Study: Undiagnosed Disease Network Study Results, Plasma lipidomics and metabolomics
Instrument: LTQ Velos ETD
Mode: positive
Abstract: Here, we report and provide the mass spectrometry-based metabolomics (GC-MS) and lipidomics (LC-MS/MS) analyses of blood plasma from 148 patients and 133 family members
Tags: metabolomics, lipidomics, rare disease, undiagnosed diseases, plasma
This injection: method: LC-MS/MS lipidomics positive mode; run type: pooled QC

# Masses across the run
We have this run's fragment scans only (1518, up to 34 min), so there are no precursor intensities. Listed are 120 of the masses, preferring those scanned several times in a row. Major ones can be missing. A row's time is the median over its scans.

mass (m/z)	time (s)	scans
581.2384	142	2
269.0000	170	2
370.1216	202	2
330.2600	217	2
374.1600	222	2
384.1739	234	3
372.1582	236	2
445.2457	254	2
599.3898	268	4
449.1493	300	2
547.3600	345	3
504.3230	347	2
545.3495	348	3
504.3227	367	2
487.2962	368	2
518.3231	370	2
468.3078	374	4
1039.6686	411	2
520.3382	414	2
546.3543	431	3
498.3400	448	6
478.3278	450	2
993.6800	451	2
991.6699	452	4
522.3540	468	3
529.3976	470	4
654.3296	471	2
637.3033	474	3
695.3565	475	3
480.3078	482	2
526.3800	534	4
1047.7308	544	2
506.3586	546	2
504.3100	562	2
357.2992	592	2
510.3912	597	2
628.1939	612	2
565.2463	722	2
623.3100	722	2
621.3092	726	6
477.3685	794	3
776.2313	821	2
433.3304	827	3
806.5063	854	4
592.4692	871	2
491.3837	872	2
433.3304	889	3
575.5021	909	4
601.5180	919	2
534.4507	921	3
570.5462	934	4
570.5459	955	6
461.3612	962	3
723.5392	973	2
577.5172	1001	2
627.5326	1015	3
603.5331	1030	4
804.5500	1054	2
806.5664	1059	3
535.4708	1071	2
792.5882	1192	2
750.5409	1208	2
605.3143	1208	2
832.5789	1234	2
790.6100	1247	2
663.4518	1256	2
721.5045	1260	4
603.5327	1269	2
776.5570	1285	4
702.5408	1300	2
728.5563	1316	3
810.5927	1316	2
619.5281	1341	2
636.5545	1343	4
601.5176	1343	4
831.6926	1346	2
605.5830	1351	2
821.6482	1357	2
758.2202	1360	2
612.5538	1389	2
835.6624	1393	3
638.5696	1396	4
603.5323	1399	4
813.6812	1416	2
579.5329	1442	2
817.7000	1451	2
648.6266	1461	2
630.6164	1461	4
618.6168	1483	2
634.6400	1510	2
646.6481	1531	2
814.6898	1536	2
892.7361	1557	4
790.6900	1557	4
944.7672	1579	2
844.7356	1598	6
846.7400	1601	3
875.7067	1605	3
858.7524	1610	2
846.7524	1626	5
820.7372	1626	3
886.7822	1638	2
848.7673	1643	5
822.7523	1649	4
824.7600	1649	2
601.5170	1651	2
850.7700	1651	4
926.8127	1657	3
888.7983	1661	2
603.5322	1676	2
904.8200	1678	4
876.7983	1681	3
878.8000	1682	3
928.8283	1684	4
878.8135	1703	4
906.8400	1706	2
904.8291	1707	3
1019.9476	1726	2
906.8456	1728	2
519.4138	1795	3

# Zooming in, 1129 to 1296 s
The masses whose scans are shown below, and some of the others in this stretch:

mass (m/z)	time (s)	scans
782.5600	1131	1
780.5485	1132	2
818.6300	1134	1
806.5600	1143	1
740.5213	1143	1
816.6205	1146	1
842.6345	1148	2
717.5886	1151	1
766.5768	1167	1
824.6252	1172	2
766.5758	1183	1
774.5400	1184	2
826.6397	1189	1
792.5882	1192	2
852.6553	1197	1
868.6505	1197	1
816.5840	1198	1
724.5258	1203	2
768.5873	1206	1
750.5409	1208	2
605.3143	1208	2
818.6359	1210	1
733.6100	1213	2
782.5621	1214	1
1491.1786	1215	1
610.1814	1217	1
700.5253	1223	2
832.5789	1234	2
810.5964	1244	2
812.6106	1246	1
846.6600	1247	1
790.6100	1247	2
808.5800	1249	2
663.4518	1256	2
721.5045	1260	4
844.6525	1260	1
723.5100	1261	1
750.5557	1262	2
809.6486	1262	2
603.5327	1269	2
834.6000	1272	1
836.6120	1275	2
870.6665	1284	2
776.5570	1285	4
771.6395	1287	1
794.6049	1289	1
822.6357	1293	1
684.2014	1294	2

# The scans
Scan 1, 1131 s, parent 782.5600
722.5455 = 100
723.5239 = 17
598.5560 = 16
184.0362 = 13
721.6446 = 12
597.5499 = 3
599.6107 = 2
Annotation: A weak lead: PC 34:1, C42H82NO8P, [M+Na]+. A better scan would help confirm this. Estimated probability 0.55.
Fragment ions: 722.5455 = C40H78NNaO6P+ (C2H4O2 lost)

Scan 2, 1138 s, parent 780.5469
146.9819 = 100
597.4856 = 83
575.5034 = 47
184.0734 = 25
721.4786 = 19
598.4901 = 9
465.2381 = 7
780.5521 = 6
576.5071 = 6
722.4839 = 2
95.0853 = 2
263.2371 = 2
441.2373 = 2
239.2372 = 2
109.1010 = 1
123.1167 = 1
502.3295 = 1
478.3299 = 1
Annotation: Likely formula C42H80NO8P ([M+Na]+, ion C42H80NNaO8P+). Estimated probability 0.83. Likely class: Glycerophospholipids.
Fragment ions: 146.9819 = C2H5NaO4P+; 465.2381 = C23H39NaO6P+; 721.4786 = C39H71NaO8P+ (C3H9N lost); 780.5521 = precursor

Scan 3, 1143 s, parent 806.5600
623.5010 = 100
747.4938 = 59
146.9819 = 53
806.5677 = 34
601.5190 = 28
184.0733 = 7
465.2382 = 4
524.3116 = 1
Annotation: Best ion formula, uncertain: C44H82NNaO8P+. Estimated probability 0.72. Likely class: Glycerophospholipids. A better scan would help confirm this.
Fragment ions: 146.9819 = C2H5NaO4P+; 747.4938 = C41H73NaO8P+ (C3H9N lost); 806.5677 = precursor

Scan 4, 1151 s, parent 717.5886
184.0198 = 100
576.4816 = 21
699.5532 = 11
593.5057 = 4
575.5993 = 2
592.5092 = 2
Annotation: Best ion formula, uncertain: C40H82N2O6P+. A better scan would help confirm this.

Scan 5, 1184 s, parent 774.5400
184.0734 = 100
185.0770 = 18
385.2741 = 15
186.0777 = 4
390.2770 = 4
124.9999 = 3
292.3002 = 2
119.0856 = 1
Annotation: Ion formula C45H77NO7P+; adduct and structure open. Estimated probability 0.99. Likely class: Glycerophospholipids.
Fragment ions: 184.0734 = C5H15NO4P+; 385.2741 = C25H37O3+

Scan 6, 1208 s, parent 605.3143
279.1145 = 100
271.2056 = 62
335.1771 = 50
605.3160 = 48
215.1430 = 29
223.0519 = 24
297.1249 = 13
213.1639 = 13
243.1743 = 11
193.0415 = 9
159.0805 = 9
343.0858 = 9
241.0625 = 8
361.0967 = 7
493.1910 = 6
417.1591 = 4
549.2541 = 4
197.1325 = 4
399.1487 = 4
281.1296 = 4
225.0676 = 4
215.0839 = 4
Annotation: Putatively Bis (2,4-di-tert-butylphenyl) pentaerythritol diphosphite (C33H50O6P2, [M+H]+): CC(C)(C)c1ccc(OP2OCC3(CO2)COP(Oc2ccc(C(C)(C)C)cc2C(C)(C)C)OC3)c(C(C)(C)C)c1.
Fragment ions: 159.0805 = C11H11O+; 213.1639 = C16H21+; 215.1430 = C15H19O+; 223.0519 = C11H12O3P+; 243.1743 = C17H23O+; 271.2056 = C19H27O+; 279.1145 = C15H20O3P+; 335.1771 = C19H28O3P+; 605.3160 = precursor

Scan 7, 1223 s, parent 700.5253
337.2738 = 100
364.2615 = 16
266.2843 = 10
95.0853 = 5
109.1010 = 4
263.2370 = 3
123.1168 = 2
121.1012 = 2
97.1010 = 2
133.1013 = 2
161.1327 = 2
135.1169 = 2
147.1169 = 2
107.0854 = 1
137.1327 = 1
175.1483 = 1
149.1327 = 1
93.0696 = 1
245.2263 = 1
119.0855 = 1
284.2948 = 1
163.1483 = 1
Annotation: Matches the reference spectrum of PE O-34:3: C39H74NO7P, ion [M+H]+. Class: ether phosphatidylethanolamine.
Fragment ions: 93.0696 = C7H9+; 95.0853 = C7H11+; 97.1010 = C7H13+; 107.0854 = C8H11+; 109.1010 = C8H13+; 119.0855 = C9H11+; 121.1012 = C9H13+; 123.1168 = C9H15+; 133.1013 = C10H13+; 135.1169 = C10H15+; 137.1327 = C10H17+; 147.1169 = C11H15+; 149.1327 = C11H17+; 161.1327 = C12H17+; 163.1483 = C12H19+; 175.1483 = C13H19+; 245.2263 = C18H29+; 263.2370 = C18H31O+; 266.2843 = C18H36N+; 284.2948 = C18H38NO+; 337.2738 = C21H37O3+

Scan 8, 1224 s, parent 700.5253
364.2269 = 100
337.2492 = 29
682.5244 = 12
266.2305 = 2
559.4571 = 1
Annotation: Best ion formula, uncertain: C39H75NO7P+. Estimated probability 0.77. Likely class: Glycerophospholipids. A better scan would help confirm this.
Fragment ions: 337.2492 = C17H38O4P+; 364.2269 = C24H30NO2+

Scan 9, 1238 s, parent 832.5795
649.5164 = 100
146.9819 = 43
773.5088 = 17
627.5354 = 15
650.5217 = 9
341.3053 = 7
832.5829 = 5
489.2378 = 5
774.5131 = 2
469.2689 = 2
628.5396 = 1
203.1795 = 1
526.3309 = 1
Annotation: A weak lead: PC 38:4, C46H84NO8P, [M+Na]+. Estimated probability 0.50.
Fragment ions: 146.9819 = C2H5NaO4P+; 341.3053 = C21H41O3+; 489.2378 = C25H39NaO6P+; 773.5088 = C43H75NaO8P+ (C3H9N lost); 832.5829 = precursor

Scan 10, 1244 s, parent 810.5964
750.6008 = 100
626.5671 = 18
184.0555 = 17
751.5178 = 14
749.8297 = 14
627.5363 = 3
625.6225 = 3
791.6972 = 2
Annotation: Ion formula C46H85NO8P+; adduct and structure open. A better scan would help confirm this.

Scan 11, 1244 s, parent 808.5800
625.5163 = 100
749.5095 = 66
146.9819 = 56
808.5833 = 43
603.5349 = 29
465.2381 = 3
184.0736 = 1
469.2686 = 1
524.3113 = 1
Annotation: Best ion formula, uncertain: C44H84NNaO8P+. Estimated probability 0.64. Likely class: Glycerophospholipids.
Fragment ions: 146.9819 = C2H5NaO4P+; 749.5095 = C41H75NaO8P+ (C3H9N lost); 808.5833 = precursor

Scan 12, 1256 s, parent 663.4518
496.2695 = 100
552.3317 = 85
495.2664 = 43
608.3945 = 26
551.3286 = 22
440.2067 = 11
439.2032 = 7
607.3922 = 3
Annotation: Likely Tris(2,4-di-tert-butylphenyl)phosphate, CC(C)(C)c1ccc(OP(=O)(Oc2ccc(C(C)(C)C)cc2C(C)(C)C)Oc2ccc(C(C)(C)C)cc2C(C)(C)C)c(C(C)(C)C)c1 (C42H63O4P, [M+H]+).

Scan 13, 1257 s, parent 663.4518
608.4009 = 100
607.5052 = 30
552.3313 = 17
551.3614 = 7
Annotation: Likely Tris(2,4-di-tert-butylphenyl)phosphate, CC(C)(C)c1ccc(OP(=O)(Oc2ccc(C(C)(C)C)cc2C(C)(C)C)Oc2ccc(C(C)(C)C)cc2C(C)(C)C)c(C(C)(C)C)c1 (C42H63O4P, [M+H]+). Estimated probability 0.78. Likely class: Organic phosphoric acids and derivatives. A better scan would help confirm this.
Fragment ions: 608.4009 = C38H57O4P+•
Structure candidates for C42H63O4P [M+H]+, most likely first: 0.78 Tris(2,4-di-tert-butylphenyl)phosphate, CC(C)(C)c1ccc(OP(=O)(Oc2ccc(C(C)(C)C)cc2C(C)(C)C)Oc2ccc(C(C)(C)C)cc2C(C)(C)C)c(C(C)(C)C)c1; 0.22 none of these

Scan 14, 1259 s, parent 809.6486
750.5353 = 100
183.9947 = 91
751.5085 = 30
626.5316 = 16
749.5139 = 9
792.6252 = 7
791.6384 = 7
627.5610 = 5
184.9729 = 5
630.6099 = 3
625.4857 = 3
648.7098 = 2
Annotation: Best ion formula, uncertain: C47H90N2O6P+. A better scan would help confirm this. Much of the strong signal is not assigned to this ion.

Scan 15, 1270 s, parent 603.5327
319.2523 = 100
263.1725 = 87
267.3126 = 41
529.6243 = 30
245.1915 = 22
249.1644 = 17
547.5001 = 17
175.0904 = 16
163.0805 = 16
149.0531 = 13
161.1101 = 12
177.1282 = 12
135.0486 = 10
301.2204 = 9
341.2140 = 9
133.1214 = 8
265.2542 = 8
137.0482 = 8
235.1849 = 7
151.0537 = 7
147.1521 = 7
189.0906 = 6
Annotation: Best ion formula, uncertain: C39H71O4+. A better scan would help confirm this. Much of the strong signal is not assigned to this ion.

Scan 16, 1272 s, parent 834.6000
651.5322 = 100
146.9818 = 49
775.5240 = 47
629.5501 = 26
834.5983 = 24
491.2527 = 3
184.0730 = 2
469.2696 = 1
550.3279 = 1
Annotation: Best ion formula, uncertain: C46H86NNaO8P+. Estimated probability 0.59. Likely class: Glycerophospholipids.
Fragment ions: 146.9818 = C2H5NaO4P+; 775.5240 = C43H77NaO8P+ (C3H9N lost); 834.5983 = precursor

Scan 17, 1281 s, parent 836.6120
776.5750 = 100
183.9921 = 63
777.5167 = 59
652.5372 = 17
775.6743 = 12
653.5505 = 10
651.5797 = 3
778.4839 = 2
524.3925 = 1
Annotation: Best ion formula, uncertain: C46H88NNaO8P+.

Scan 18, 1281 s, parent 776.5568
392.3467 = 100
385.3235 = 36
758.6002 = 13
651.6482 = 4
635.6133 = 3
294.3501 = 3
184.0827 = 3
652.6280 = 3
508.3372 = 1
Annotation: Ion formula C45H79NO7P+; adduct and structure open. A better scan would help confirm this.

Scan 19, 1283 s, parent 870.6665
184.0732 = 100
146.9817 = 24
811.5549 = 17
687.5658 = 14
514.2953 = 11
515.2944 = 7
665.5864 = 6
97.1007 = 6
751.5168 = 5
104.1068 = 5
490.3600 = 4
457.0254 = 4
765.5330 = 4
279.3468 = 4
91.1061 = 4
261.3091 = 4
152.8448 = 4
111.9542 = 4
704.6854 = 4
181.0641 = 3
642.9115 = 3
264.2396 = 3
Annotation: Fragments with one fitting formula: 104.1068 C5H14NO+, 97.1007 C7H13+.

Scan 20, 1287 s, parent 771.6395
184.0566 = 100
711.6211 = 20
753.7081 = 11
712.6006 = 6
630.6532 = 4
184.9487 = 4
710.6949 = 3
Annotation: Best ion formula, uncertain: C44H88N2O6P+. A better scan would help confirm this. Much of the strong signal is not assigned to this ion.

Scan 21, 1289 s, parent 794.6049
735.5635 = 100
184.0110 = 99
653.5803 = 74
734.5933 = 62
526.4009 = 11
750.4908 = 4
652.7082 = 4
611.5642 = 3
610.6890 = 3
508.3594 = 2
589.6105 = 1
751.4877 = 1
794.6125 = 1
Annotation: Best ion formula, uncertain: C46H85NO7P+. A better scan would help confirm this.

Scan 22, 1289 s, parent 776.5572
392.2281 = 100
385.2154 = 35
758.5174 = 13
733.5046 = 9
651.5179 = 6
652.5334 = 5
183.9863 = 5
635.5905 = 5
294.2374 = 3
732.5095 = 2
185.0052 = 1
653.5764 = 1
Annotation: Ion formula C45H79NO7P+; adduct and structure open. Estimated probability 0.97. Likely class: Glycerophospholipids. A better scan would help confirm this.

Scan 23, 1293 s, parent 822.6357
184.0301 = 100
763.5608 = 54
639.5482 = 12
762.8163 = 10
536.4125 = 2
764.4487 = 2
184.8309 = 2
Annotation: Likely formula C48H88NO7P ([M+H]+, ion C48H89NO7P+). A better scan would help confirm this. Estimated probability 0.75.
Fragment ions: 763.5608 = C45H80O7P+ (C3H9N lost)

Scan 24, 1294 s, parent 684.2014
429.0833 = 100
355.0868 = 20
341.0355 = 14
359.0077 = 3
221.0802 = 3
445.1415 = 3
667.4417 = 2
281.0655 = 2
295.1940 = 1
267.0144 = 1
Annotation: Reads as siloxane background ion. Estimated probability 0.95.

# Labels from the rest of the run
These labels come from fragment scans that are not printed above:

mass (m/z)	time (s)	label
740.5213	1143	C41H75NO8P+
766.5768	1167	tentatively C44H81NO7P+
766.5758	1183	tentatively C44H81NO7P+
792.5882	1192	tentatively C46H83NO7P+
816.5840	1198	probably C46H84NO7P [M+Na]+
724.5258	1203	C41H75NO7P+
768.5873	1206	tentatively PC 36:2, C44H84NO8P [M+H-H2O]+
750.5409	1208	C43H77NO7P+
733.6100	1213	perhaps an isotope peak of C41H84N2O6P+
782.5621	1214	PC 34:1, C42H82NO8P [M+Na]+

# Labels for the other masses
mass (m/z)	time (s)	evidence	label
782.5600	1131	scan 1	tentatively PC 34:1, C42H82NO8P [M+Na]+
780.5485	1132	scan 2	probably C42H80NO8P [M+Na]+
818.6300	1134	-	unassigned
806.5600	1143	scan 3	tentatively C44H82NNaO8P+
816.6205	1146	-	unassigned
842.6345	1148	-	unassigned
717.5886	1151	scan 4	tentatively C40H82N2O6P+
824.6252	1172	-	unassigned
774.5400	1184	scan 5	C45H77NO7P+
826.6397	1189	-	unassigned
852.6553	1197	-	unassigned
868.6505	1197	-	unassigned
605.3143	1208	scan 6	putatively Bis (2,4-di-tert-butylphenyl) pentaerythritol diphosphite, C33H50O6P2 [M+H]+, usually a lab contaminant
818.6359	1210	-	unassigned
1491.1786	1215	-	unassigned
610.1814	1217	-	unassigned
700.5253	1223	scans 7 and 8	putatively PE O-34:3, C39H74NO7P [M+H]+
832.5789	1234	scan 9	tentatively PC 38:4, C46H84NO8P [M+Na]+
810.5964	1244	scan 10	probably C46H85NO8P+
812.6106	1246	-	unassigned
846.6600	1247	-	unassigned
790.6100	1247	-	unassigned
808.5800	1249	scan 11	tentatively C44H84NNaO8P+
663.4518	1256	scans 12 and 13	likely Tris(2,4-di-tert-butylphenyl)phosphate, C42H63O4P [M+H]+, usually a lab contaminant
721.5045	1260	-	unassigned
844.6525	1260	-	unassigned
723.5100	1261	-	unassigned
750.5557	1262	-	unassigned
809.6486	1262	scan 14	tentatively C47H90N2O6P+ (the spectrum may be mixed)
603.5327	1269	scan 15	tentatively C39H71O4+ (the spectrum may be mixed)
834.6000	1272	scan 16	tentatively C46H86NNaO8P+
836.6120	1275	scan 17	tentatively C46H88NNaO8P+
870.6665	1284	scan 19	unassigned
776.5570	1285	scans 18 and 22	probably C45H79NO7P+
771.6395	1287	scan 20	tentatively C44H88N2O6P+ (the spectrum may be mixed)
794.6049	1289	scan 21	tentatively C46H85NO7P+
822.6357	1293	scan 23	probably C48H88NO7P [M+H]+
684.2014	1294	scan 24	probably a siloxane background ion